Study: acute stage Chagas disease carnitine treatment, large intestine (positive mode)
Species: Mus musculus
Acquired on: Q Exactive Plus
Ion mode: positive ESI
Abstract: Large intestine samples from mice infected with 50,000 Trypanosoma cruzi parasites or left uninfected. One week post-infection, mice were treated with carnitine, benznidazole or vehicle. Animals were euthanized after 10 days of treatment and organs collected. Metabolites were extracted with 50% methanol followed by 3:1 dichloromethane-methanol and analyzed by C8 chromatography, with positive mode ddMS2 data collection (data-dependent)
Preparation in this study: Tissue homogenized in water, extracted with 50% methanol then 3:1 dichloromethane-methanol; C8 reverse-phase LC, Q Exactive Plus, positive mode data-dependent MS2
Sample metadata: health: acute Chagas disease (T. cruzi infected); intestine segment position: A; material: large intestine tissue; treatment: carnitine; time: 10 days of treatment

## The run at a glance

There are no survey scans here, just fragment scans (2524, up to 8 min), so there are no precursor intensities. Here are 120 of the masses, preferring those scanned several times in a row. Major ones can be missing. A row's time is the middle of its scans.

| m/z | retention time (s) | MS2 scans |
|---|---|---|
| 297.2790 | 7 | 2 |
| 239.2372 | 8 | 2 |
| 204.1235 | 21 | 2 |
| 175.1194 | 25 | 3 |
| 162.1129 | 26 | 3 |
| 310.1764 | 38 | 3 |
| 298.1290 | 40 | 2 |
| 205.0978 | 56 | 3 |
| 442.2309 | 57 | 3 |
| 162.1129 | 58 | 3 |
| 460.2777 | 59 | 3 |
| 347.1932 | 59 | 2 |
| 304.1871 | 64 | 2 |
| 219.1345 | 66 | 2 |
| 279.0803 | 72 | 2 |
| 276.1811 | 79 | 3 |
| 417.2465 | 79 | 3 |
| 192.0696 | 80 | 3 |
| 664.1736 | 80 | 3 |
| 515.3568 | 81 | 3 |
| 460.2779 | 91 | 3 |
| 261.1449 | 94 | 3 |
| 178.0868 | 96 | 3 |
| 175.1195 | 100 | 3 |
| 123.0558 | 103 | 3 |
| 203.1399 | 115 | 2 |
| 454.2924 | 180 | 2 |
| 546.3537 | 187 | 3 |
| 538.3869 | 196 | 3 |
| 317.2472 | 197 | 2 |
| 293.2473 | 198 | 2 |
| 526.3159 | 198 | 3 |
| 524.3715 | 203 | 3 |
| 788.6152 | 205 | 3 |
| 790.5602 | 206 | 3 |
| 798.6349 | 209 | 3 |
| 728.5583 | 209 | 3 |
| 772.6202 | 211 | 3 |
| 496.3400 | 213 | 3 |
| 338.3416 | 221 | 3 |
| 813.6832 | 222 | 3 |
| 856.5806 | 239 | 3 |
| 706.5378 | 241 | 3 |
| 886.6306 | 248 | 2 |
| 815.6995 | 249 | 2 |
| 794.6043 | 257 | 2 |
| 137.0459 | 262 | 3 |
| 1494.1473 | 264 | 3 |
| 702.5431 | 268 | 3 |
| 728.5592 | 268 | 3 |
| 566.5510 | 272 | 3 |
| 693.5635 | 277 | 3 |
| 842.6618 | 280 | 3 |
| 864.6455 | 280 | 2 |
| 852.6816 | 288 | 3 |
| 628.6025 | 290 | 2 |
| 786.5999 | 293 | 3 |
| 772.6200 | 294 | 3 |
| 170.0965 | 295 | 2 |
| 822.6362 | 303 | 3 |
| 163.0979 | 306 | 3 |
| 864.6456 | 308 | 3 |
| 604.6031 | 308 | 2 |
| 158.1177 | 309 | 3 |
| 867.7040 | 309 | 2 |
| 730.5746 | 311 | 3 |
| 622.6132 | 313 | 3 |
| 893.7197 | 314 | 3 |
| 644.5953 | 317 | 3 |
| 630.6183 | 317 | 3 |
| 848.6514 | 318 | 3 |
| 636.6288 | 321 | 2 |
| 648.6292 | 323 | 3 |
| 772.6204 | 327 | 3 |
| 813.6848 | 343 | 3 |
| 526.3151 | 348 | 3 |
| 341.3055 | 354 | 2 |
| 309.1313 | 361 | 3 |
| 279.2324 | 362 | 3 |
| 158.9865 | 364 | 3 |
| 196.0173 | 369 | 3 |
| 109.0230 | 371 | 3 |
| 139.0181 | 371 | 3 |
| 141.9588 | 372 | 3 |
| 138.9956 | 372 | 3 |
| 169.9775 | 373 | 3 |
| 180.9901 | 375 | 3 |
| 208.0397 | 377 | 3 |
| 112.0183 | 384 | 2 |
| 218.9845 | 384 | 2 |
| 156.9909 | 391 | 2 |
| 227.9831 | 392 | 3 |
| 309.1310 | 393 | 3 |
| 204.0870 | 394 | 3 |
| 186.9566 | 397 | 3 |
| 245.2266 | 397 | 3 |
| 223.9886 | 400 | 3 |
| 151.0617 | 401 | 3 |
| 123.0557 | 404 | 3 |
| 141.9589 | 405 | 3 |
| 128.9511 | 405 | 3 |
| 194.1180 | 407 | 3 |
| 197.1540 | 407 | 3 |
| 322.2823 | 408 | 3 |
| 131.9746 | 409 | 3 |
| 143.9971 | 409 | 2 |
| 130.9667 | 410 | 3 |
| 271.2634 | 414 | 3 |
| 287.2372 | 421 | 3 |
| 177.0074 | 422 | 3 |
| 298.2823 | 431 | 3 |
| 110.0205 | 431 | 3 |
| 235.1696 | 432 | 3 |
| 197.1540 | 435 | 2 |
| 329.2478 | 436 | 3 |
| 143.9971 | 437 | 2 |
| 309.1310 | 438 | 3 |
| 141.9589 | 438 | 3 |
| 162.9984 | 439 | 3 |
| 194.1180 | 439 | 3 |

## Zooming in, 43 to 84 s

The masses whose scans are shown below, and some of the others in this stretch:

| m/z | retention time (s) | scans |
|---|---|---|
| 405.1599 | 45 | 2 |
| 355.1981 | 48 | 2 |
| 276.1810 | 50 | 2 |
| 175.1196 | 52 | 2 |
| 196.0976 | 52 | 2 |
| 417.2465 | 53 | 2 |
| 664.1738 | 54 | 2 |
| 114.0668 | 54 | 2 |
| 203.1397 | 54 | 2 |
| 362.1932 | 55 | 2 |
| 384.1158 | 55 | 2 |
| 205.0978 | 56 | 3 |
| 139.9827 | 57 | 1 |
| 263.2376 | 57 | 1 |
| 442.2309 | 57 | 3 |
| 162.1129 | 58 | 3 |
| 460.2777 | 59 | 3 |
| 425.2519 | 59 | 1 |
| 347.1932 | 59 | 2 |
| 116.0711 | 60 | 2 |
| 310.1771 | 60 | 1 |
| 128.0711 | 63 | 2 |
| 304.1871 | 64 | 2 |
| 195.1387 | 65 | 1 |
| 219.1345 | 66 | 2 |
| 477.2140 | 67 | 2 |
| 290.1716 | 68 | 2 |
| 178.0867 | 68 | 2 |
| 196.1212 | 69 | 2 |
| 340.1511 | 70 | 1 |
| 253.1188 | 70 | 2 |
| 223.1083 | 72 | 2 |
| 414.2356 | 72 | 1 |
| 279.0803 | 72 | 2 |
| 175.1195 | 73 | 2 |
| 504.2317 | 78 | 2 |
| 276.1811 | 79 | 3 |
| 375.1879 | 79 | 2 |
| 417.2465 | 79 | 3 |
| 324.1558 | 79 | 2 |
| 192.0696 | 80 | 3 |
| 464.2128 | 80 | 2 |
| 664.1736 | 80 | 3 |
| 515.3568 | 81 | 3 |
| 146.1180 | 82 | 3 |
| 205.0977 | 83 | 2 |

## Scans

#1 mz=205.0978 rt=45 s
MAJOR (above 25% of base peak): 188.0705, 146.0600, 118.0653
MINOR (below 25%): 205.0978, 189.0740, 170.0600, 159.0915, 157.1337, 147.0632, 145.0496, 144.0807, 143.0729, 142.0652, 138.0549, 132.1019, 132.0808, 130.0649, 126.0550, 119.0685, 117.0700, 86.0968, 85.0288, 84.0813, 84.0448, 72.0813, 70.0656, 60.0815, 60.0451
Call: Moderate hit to Tryptophan, NC(Cc1c[nH]c2ccccc12)C(=O)O; C11H12N2O2 as [M+H]+. The formula is firmer than the structure. The spectrum does not separate it from O=C(O)CNCc1c[nH]c2ccccc12. Belongs to Organoheterocyclic compounds / Indoles and derivatives.
Annotated peaks:
- 117.0700 C9H9+ (C2H4N2O2 lost)
- 118.0653 C8H8N+ (C3H5NO2 lost)
- 130.0649 C9H8N+ (C2H5NO2 lost)
- 132.0808 C9H10N+ (C2H3NO2 lost)
- 142.0652 C10H8N+ (CH5NO2 lost)
- 144.0807 C10H10N+ (CH3NO2 lost)
- 146.0600 C9H8NO+ (C2H5NO lost)
- 159.0915 C10H11N2+ (CH2O2 lost)
- 170.0600 C11H8NO+ (H2O + NH3 lost)
- 188.0705 C11H10NO2+ (NH3 lost)
- 205.0978 C11H13N2O2+ (precursor)

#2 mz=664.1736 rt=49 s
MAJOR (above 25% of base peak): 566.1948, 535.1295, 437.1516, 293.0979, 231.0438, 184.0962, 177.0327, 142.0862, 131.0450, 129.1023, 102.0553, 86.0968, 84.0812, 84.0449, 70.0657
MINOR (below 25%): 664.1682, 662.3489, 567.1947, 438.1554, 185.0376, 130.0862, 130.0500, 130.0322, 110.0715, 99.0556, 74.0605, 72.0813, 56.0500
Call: Fragments with one fitting formula: 130.0500 C5H8NO3+, 110.0715 C5H8N3+, 102.0553 C4H8NO2+, 99.0556 C4H7N2O+, 86.0968 C5H12N+, 84.0812 C5H10N+, 84.0449 C4H6NO+, 74.0605 C3H8NO+, 72.0813 C4H10N+, 70.0657 C4H8N+, 56.0500 C3H6N+. Often a marker: 110.0715 (histidine immonium), 86.0968 (leucine or isoleucine immonium), 84.0812 (lysine or pipecolate immonium); isomers are possible.

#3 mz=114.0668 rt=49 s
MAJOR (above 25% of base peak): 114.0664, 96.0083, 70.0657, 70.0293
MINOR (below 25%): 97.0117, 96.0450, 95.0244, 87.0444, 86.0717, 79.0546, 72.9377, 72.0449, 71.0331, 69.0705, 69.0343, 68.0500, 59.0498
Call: Tentative composition C4H8N3O+.

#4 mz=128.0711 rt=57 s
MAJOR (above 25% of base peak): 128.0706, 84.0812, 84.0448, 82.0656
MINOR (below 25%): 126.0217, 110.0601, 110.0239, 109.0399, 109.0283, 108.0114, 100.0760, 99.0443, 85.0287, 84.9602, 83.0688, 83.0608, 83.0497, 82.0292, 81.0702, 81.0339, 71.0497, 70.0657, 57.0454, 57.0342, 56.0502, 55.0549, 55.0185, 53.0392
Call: Ion formula C6H10NO2+; adduct and structure open. (p = 1.00).
Annotated peaks:
- 53.0392 C4H5+ (C2H5NO2 lost)
- 55.0185 C3H3O+ (C3H7NO lost)
- 55.0549 C4H7+ (C2H3NO2 lost)
- 56.0502 C3H6N+ (C3H4O2 lost)
- 57.0342 C3H5O+ (C3H5NO lost)
- 71.0497 C4H7O+ (C2H3NO lost)
- 81.0339 C5H5O+ (CH5NO lost)
- 82.0656 C5H8N+ (CH2O2 lost)
- 84.0448 C4H6NO+ (C2H4O lost)
- 84.0812 C5H10N+ (CO2 lost)
- 99.0443 C5H7O2+ (CH3N lost)
- 100.0760 C5H10NO+ (CO lost)
- 128.0706 C6H10NO2+ (precursor)

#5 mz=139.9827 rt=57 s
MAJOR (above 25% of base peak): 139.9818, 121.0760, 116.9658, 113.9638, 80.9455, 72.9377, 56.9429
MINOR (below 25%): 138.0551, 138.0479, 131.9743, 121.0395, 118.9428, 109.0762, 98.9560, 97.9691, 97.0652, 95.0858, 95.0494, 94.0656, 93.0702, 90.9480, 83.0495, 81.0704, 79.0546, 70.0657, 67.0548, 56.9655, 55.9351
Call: Reads as inorganic or metal-containing ion. (p = 0.80)

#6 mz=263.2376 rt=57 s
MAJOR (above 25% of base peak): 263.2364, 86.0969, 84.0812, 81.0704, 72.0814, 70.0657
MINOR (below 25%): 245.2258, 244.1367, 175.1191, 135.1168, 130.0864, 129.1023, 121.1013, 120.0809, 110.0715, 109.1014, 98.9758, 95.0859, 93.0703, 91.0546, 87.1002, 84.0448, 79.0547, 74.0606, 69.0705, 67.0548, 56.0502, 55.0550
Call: Fragments with one fitting formula: 135.1168 C10H15+, 121.1013 C9H13+, 109.1014 C8H13+, 95.0859 C7H11+, 93.0703 C7H9+, 91.0546 C7H7+, 81.0704 C6H9+, 79.0547 C6H7+, 69.0705 C5H9+, 67.0548 C5H7+, 56.0502 C3H6N+, 55.0550 C4H7+.

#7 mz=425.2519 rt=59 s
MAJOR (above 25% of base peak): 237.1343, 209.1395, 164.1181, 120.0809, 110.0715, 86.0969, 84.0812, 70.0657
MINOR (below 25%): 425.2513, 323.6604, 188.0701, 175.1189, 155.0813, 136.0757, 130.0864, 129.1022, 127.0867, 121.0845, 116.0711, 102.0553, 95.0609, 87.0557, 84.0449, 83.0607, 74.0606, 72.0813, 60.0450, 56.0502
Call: C19H33N6O5+; most likely C19H32N6O5 as [M+H]+. No structure assigned. (p = 0.93). Class: Polypeptides.
Annotated peaks:
- 56.0502 C3H6N+
- 60.0450 C2H6NO+
- 70.0657 C4H8N+
- 72.0813 C4H10N+
- 74.0606 C3H8NO+
- 83.0607 C4H7N2+
- 84.0449 C4H6NO+
- 84.0812 C5H10N+
- 86.0969 C5H12N+
- 87.0557 C3H7N2O+
- 95.0609 C5H7N2+
- 102.0553 C4H8NO2+
- 110.0715 C5H8N3+
- 116.0711 C5H10NO2+
- 120.0809 C8H10N+
- 127.0867 C6H11N2O+
- 129.1022 C6H13N2O+
- 130.0864 C6H12NO2+
- 136.0757 C8H10NO+
- 155.0813 C7H11N2O2+
- 164.1181 C9H14N3+
- 175.1189 C6H15N4O2+
- 188.0701 C11H10NO2+
- 237.1343 C11H17N4O2+ (C8H16N2O3 lost)
- 425.2513 C19H33N6O5+ (precursor)
Chance of each structure for C19H32N6O5 [M+H]+:
- CCC(C)C(NC(=O)C(NC(=O)C(N)Cc1cnc[nH]1)C(C)C)C(=O)NCC(=O)O (in silico), p=0.12
- CC(C)CC(NC(=O)C(NC(=O)C(N)Cc1cnc[nH]1)C(C)C)C(=O)NCC(=O)O (in silico), p=0.07
- other, p=0.81

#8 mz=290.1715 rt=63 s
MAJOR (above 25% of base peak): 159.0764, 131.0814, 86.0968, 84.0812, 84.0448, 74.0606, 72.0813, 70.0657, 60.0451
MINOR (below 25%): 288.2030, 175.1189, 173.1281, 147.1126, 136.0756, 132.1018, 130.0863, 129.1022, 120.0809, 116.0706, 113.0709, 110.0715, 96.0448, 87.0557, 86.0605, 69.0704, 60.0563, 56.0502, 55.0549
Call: Tentative composition C12H24N3O5+. (p = 0.69).
Annotated peaks:
- 55.0549 C4H7+
- 56.0502 C3H6N+
- 60.0451 C2H6NO+
- 69.0704 C5H9+
- 70.0657 C4H8N+
- 72.0813 C4H10N+
- 74.0606 C3H8NO+
- 84.0448 C4H6NO+
- 84.0812 C5H10N+
- 86.0605 C4H8NO+
- 86.0968 C5H12N+
- 87.0557 C3H7N2O+
- 96.0448 C5H6NO+ (C7H18N2O4 lost)
- 110.0715 C5H8N3+ (C7H16O5 lost)
- 113.0709 C5H9N2O+ (C7H15NO4 lost)
- 116.0706 C5H10NO2+ (C7H14N2O3 lost)
- 120.0809 C8H10N+
- 129.1022 C6H13N2O+ (C6H11NO4 lost)
- 130.0863 C6H12NO2+ (C6H12N2O3 lost)
- 131.0814 C5H11N2O2+ (C7H13NO3 lost)
- 132.1018 C6H14NO2+ (C6H10N2O3 lost)
- 136.0756 C8H10NO+
- 147.1126 C6H15N2O2+ (C6H9NO3 lost)
- 159.0764 C6H11N2O3+ (C6H13NO2 lost)
- 173.1281 C8H17N2O2+ (C4H7NO3 lost)

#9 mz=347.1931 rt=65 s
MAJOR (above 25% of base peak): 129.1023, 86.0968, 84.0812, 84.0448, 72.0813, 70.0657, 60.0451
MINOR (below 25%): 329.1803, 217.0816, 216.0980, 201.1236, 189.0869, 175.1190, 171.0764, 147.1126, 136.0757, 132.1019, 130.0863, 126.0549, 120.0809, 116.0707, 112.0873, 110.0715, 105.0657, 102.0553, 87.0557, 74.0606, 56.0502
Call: C14H27N4O6+; most likely C14H26N4O6 as [M+H]+. No structure assigned. (p = 0.91).
Annotated peaks:
- 56.0502 C3H6N+
- 60.0451 C2H6NO+
- 70.0657 C4H8N+
- 72.0813 C4H10N+
- 74.0606 C3H8NO+
- 84.0448 C4H6NO+
- 84.0812 C5H10N+
- 86.0968 C5H12N+
- 87.0557 C3H7N2O+
- 102.0553 C4H8NO2+
- 105.0657 C3H9N2O2+
- 110.0715 C5H8N3+
- 112.0873 C5H10N3+
- 116.0707 C5H10NO2+
- 120.0809 C8H10N+
- 126.0549 C6H8NO2+
- 129.1023 C6H13N2O+
- 130.0863 C6H12NO2+
- 132.1019 C6H14NO2+
- 136.0757 C8H10NO+
- 147.1126 C6H15N2O2+
- 171.0764 C7H11N2O3+ (C7H16N2O3 lost)
- 175.1190 C6H15N4O2+ (C8H12O4 lost)
- 189.0869 C7H13N2O4+ (C7H14N2O2 lost)
- 201.1236 C9H17N2O3+ (C5H10N2O3 lost)
- 216.0980 C8H14N3O4+ (C6H13NO2 lost)
- 217.0816 C8H13N2O5+ (C6H14N2O lost)

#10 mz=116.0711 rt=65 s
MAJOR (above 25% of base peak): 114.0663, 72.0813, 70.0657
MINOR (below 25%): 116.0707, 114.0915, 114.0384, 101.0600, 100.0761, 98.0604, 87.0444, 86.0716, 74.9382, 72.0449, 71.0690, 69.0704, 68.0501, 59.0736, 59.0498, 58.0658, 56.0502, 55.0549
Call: Ion formula C5H10NO2+; adduct and structure open. (p = 1.00). Class: Carboxylic acids and derivatives. Possibly formed in the source.
Annotated peaks:
- 55.0549 C4H7+ (CH3NO2 lost)
- 59.0498 C3H7O+ (C2H3NO lost)
- 70.0657 C4H8N+ (CH2O2 lost)
- 72.0813 C4H10N+ (CO2 lost)
- 87.0444 C4H7O2+ (CH3N lost)
- 116.0707 C5H10NO2+ (precursor)

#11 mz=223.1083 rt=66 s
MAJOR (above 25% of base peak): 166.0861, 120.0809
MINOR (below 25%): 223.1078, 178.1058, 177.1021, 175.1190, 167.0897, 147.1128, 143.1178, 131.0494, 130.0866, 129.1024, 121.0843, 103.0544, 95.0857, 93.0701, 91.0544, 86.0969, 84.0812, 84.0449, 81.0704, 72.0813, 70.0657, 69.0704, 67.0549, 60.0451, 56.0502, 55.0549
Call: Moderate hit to Glycyl-L-phenylalanine, N(C(=O)CN)C(Cc1ccccc1)C(=O)O; C11H14N2O3 as [M+H]+. The formula is firmer than the structure.
Annotated peaks:
- 55.0549 C4H7+ (C7H8N2O3 lost)
- 70.0657 C4H8N+ (C7H7NO3 lost)
- 72.0813 C4H10N+ (C7H5NO3 lost)
- 84.0812 C5H10N+ (C6H5NO3 lost)
- 86.0969 C5H12N+ (C6H3NO3 lost)
- 91.0544 C7H7+ (C4H8N2O3 lost)
- 93.0701 C7H9+ (C4H6N2O3 lost)
- 103.0544 C8H7+ (C3H8N2O3 lost)
- 120.0809 C8H10N+ (C3H5NO3 lost)
- 131.0494 C9H7O+ (C2H8N2O2 lost)
- 166.0861 C9H12NO2+ (C2H3NO lost)
- 177.1021 C10H13N2O+ (CH2O2 lost)
- 223.1078 C11H15N2O3+ (precursor)

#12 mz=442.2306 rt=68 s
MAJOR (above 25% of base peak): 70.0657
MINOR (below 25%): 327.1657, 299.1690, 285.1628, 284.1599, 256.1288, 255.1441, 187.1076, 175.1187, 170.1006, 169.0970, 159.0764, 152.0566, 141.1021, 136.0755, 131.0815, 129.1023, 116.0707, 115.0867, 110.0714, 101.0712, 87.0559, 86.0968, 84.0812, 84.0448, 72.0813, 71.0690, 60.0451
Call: C19H32N5O7+; most likely C19H31N5O7 as [M+H]+. No structure assigned. (p = 0.97).
Annotated peaks:
- 60.0451 C2H6NO+
- 70.0657 C4H8N+
- 72.0813 C4H10N+
- 84.0448 C4H6NO+
- 84.0812 C5H10N+
- 86.0968 C5H12N+
- 110.0714 C5H8N3+
- 116.0707 C5H10NO2+
- 129.1023 C6H13N2O+
- 131.0815 C5H11N2O2+
- 141.1021 C7H13N2O+
- 169.0970 C8H13N2O2+
- 187.1076 C8H15N2O3+
- 256.1288 C11H18N3O4+ (C8H14N2O3 lost)
- 284.1599 C13H22N3O4+ (C6H10N2O3 lost)
- 327.1657 C14H23N4O5+ (C5H9NO2 lost)
Chance of each structure for C19H31N5O7 [M+H]+:
- CC(NC(=O)C1CCCN1C(=O)C(C)NC(=O)C(N)CO)C(=O)N1CCCC1C(=O)O (in silico), p=0.18
- other, p=0.82

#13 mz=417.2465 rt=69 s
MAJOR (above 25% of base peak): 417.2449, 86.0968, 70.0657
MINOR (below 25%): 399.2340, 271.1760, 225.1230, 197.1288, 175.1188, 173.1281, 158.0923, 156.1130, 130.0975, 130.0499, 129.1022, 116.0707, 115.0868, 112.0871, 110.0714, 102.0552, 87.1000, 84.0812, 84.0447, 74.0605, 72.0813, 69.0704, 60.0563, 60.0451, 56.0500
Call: C17H33N6O6+; most likely C17H32N6O6 as [M+H]+. No structure assigned. (p = 1.00). Class: Polypeptides.
Annotated peaks:
- 60.0451 C2H6NO+
- 69.0704 C5H9+
- 70.0657 C4H8N+
- 72.0813 C4H10N+
- 84.0447 C4H6NO+
- 84.0812 C5H10N+
- 86.0968 C5H12N+
- 102.0552 C4H8NO2+
- 112.0871 C5H10N3+
- 115.0868 C5H11N2O+
- 116.0707 C5H10NO2+
- 129.1022 C6H13N2O+
- 156.1130 C7H14N3O+
- 158.0923 C6H12N3O2+
- 175.1188 C6H15N4O2+
- 271.1760 C12H23N4O3+ (C5H10N2O3 lost)
- 417.2449 C17H33N6O6+ (precursor)

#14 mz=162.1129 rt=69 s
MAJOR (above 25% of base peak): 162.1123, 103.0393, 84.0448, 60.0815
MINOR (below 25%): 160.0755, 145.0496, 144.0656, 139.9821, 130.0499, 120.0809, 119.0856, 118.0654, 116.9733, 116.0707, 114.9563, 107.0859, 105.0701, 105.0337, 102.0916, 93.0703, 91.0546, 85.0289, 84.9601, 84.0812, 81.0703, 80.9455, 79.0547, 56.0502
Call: Ion formula C7H16NO3+; adduct and structure open. (p = 0.94).
Annotated peaks:
- 56.0502 C3H6N+ (C4H10O3 lost)
- 60.0815 C3H10N+ (C4H6O3 lost)
- 79.0547 C6H7+
- 81.0703 C6H9+
- 84.0448 C4H6NO+
- 84.0812 C5H10N+ (C2H6O3 lost)
- 85.0289 C4H5O2+
- 91.0546 C7H7+
- 102.0916 C5H12NO+ (C2H4O2 lost)
- 103.0393 C4H7O3+ (C3H9N lost)
- 116.0707 C5H10NO2+ (C2H6O lost)
- 162.1123 C7H16NO3+ (precursor)

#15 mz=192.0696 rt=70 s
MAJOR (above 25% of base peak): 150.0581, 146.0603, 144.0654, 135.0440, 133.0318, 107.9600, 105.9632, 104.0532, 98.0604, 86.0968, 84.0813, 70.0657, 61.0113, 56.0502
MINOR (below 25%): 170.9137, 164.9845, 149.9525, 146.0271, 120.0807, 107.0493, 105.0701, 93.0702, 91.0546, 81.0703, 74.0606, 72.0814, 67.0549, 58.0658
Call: C7H13NO3S, seen as [M+H]+; assigned to N-acetyl-dl-methionine, CSCCC(NC(C)=O)C(=O)O. (p = 0.95). Class: Carboxylic acids and derivatives.
Annotated peaks:
- 56.0502 C3H6N+ (C4H8O3S lost)
- 58.0658 C3H8N+ (C4H6O3S lost)
- 61.0113 C2H5S+ (C5H9NO3 lost)
- 67.0549 C5H7+ (C2H7NO3S lost)
- 70.0657 C4H8N+ (C3H6O3S lost)
- 72.0814 C4H10N+ (C3H4O3S lost)
- 74.0606 C3H8NO+ (C4H6O2S lost)
- 81.0703 C6H9+ (CH5NO3S lost)
- 84.0813 C5H10N+ (C2H4O3S lost)
- 86.0968 C5H12N+ (C2H2O3S lost)
- 91.0546 C7H7+
- 93.0702 C7H9+
- 98.0604 C5H8NO+ (C2H6O2S lost)
- 104.0532 C4H10NS+ (C3H4O3 lost)
- 107.0493 C7H7O+
- 133.0318 C5H9O2S+ from *C(CCSC)C(=O)O
- 144.0654 C6H10NO3+ (CH4S lost)
- 146.0271 C5H8NO2S+ (C2H6O lost)
- 150.0581 C5H12NO2S+ (C2H2O lost)
Chance of each structure for C7H13NO3S [M+H]+:
- N-acetyl-dl-methionine, CSCCC(NC(C)=O)C(=O)O, p=0.95
- other, p=0.05

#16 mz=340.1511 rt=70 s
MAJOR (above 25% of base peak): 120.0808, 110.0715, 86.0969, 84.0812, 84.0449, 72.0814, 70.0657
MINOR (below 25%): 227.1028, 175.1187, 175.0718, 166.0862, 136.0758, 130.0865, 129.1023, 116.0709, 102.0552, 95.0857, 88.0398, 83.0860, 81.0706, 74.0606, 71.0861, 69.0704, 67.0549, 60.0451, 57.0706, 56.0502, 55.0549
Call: C15H22N3O6+; most likely C15H21N3O6 as [M+H]+. No structure assigned. (p = 0.94).
Annotated peaks:
- 55.0549 C4H7+
- 56.0502 C3H6N+
- 57.0706 C4H9+
- 60.0451 C2H6NO+
- 67.0549 C5H7+
- 69.0704 C5H9+
- 70.0657 C4H8N+
- 71.0861 C5H11+
- 72.0814 C4H10N+
- 74.0606 C3H8NO+
- 81.0706 C6H9+
- 83.0860 C6H11+
- 84.0449 C4H6NO+
- 84.0812 C5H10N+
- 86.0969 C5H12N+
- 88.0398 C3H6NO2+
- 95.0857 C7H11+
- 102.0552 C4H8NO2+
- 110.0715 C5H8N3+
- 116.0709 C5H10NO2+
- 120.0808 C8H10N+
- 129.1023 C6H13N2O+
- 130.0865 C6H12NO2+
- 136.0758 C8H10NO+
- 166.0862 C9H12NO2+ (C6H10N2O4 lost)
- 175.0718 C6H11N2O4+ (C9H11NO2 lost)
- 227.1028 C10H15N2O4+ (C5H7NO2 lost)
Chance of each structure for C15H21N3O6 [M+H]+:
- Ser-Ser-Phe, NC(CO)C(=O)NC(CO)C(=O)NC(Cc1ccccc1)C(=O)O, p=0.47
- other, p=0.53

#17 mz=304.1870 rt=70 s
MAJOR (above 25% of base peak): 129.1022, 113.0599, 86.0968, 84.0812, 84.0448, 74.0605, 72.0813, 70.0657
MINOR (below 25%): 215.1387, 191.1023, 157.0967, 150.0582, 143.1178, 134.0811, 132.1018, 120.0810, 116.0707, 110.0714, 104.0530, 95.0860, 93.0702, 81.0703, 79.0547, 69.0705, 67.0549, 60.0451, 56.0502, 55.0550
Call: C13H26N3O5+; most likely C13H25N3O5 as [M+H]+. No structure assigned. (p = 0.96).
Annotated peaks:
- 55.0550 C4H7+
- 56.0502 C3H6N+
- 60.0451 C2H6NO+
- 67.0549 C5H7+
- 69.0705 C5H9+
- 70.0657 C4H8N+
- 72.0813 C4H10N+
- 74.0605 C3H8NO+
- 79.0547 C6H7+
- 81.0703 C6H9+
- 84.0448 C4H6NO+
- 84.0812 C5H10N+
- 86.0968 C5H12N+
- 93.0702 C7H9+
- 95.0860 C7H11+
- 110.0714 C5H8N3+ (C8H18O5 lost)
- 113.0599 C6H9O2+ (C7H17N3O3 lost)
- 116.0707 C5H10NO2+ (C8H16N2O3 lost)
- 120.0810 C8H10N+
- 129.1022 C6H13N2O+ (C7H13NO4 lost)
- 132.1018 C6H14NO2+ (C7H12N2O3 lost)
- 134.0811 C5H12NO3+ (C8H14N2O2 lost)
- 143.1178 C7H15N2O+ (C6H11NO4 lost)
- 157.0967 C7H13N2O2+ (C6H13NO3 lost)
- 191.1023 C7H15N2O4+ (C6H11NO lost)
- 215.1387 C10H19N2O3+ (C3H7NO2 lost)

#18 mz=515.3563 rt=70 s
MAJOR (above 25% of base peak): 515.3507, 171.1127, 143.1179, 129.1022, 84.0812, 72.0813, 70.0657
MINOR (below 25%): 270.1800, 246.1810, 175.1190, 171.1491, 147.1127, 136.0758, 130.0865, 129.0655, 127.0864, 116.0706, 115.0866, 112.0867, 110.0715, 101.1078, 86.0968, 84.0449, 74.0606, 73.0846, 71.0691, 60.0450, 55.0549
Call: Ion formula C24H47N6O6+; adduct and structure open. (p = 1.00). Class: Polypeptides.
Annotated peaks:
- 55.0549 C4H7+
- 70.0657 C4H8N+
- 72.0813 C4H10N+
- 84.0449 C4H6NO+
- 84.0812 C5H10N+
- 86.0968 C5H12N+
- 110.0715 C5H8N3+
- 116.0706 C5H10NO2+
- 129.1022 C6H13N2O+
- 130.0865 C6H12NO2+
- 143.1179 C7H15N2O+
- 147.1127 C6H15N2O2+
- 171.1127 C8H15N2O2+
- 171.1491 C9H19N2O+
- 246.1810 C11H24N3O3+
- 270.1800 C11H22N6O2+•
- 515.3507 C24H47N6O6+ (precursor)

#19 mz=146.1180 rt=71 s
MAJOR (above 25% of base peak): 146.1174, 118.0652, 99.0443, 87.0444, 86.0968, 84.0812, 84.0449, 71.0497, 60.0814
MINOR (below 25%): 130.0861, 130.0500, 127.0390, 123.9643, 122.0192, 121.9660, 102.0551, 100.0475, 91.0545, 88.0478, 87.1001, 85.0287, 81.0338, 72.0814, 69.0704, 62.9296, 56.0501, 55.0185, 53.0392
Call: Ion formula C7H16NO2+; adduct and structure open. (p = 1.00).
Annotated peaks:
- 53.0392 C4H5+
- 55.0185 C3H3O+
- 56.0501 C3H6N+ (C4H10O2 lost)
- 60.0814 C3H10N+ (C4H6O2 lost)
- 69.0704 C5H9+ (C2H7NO2 lost)
- 71.0497 C4H7O+ (C3H9NO lost)
- 72.0814 C4H10N+ (C3H6O2 lost)
- 84.0449 C4H6NO+
- 84.0812 C5H10N+ (C2H6O2 lost)
- 86.0968 C5H12N+ (C2H4O2 lost)
- 87.0444 C4H7O2+ (C3H9N lost)
- 102.0551 C4H8NO2+ (C3H8 lost)
- 130.0861 C6H12NO2+ (CH4 lost)
- 146.1174 C7H16NO2+ (precursor)

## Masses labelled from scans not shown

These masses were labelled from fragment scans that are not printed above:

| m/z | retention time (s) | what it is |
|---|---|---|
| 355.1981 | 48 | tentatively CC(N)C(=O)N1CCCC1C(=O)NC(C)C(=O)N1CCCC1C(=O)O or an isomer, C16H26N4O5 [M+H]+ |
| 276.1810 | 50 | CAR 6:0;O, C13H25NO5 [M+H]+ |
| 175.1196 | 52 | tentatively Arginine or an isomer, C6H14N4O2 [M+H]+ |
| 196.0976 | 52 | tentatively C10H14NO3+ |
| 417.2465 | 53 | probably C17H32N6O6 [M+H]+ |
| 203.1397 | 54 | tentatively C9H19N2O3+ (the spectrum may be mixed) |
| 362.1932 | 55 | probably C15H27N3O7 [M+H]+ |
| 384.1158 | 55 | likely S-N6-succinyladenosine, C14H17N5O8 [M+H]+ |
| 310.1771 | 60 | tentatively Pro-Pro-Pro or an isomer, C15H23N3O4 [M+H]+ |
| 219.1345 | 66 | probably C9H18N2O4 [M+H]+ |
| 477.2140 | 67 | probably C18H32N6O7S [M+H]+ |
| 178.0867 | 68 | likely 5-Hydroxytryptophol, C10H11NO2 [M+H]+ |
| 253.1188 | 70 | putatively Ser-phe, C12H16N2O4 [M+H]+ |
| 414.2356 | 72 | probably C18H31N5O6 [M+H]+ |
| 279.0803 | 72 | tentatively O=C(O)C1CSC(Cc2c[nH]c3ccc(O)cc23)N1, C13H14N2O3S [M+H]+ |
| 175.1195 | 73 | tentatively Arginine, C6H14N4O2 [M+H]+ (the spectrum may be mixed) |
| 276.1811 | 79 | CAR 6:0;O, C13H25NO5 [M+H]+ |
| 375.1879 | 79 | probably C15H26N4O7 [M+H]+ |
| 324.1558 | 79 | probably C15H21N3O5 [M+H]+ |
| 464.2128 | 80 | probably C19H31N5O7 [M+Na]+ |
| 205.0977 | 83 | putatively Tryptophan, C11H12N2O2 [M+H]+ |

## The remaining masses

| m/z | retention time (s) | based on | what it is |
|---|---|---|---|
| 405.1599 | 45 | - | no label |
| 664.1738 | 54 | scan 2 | no label |
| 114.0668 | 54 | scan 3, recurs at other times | tentatively C4H8N3O+ (perhaps background, or a peak's tail) |
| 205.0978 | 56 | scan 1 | tentatively Tryptophan or an isomer, C11H12N2O2 [M+H]+ |
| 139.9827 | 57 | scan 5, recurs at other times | probably an inorganic or metal-containing ion (perhaps background, or a peak's tail) |
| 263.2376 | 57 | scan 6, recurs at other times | no label (perhaps background, or a peak's tail) |
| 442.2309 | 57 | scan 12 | probably C19H31N5O7 [M+H]+ |
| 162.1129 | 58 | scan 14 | C7H16NO3+ |
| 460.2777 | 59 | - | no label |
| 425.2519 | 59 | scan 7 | probably C19H32N6O5 [M+H]+ |
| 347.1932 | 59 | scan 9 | probably C14H26N4O6 [M+H]+ |
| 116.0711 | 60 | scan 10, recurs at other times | C5H10NO2+ (perhaps background, or a peak's tail) |
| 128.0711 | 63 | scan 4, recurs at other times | C6H10NO2+ (perhaps background, or a peak's tail) |
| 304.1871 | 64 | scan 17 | probably C13H25N3O5 [M+H]+ |
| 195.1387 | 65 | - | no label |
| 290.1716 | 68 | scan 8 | tentatively C12H24N3O5+ |
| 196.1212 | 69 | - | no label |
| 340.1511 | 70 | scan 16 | probably C15H21N3O6 [M+H]+ |
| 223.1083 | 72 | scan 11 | tentatively Glycyl-L-phenylalanine or an isomer, C11H14N2O3 [M+H]+ |
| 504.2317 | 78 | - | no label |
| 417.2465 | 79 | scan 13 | probably C17H32N6O6 [M+H]+ |
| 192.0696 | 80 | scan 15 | N-acetyl-dl-methionine, C7H13NO3S [M+H]+ |
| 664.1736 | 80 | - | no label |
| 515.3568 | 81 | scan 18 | C24H47N6O6+ |
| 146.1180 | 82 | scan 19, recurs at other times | C7H16NO2+ (perhaps background, or a peak's tail) |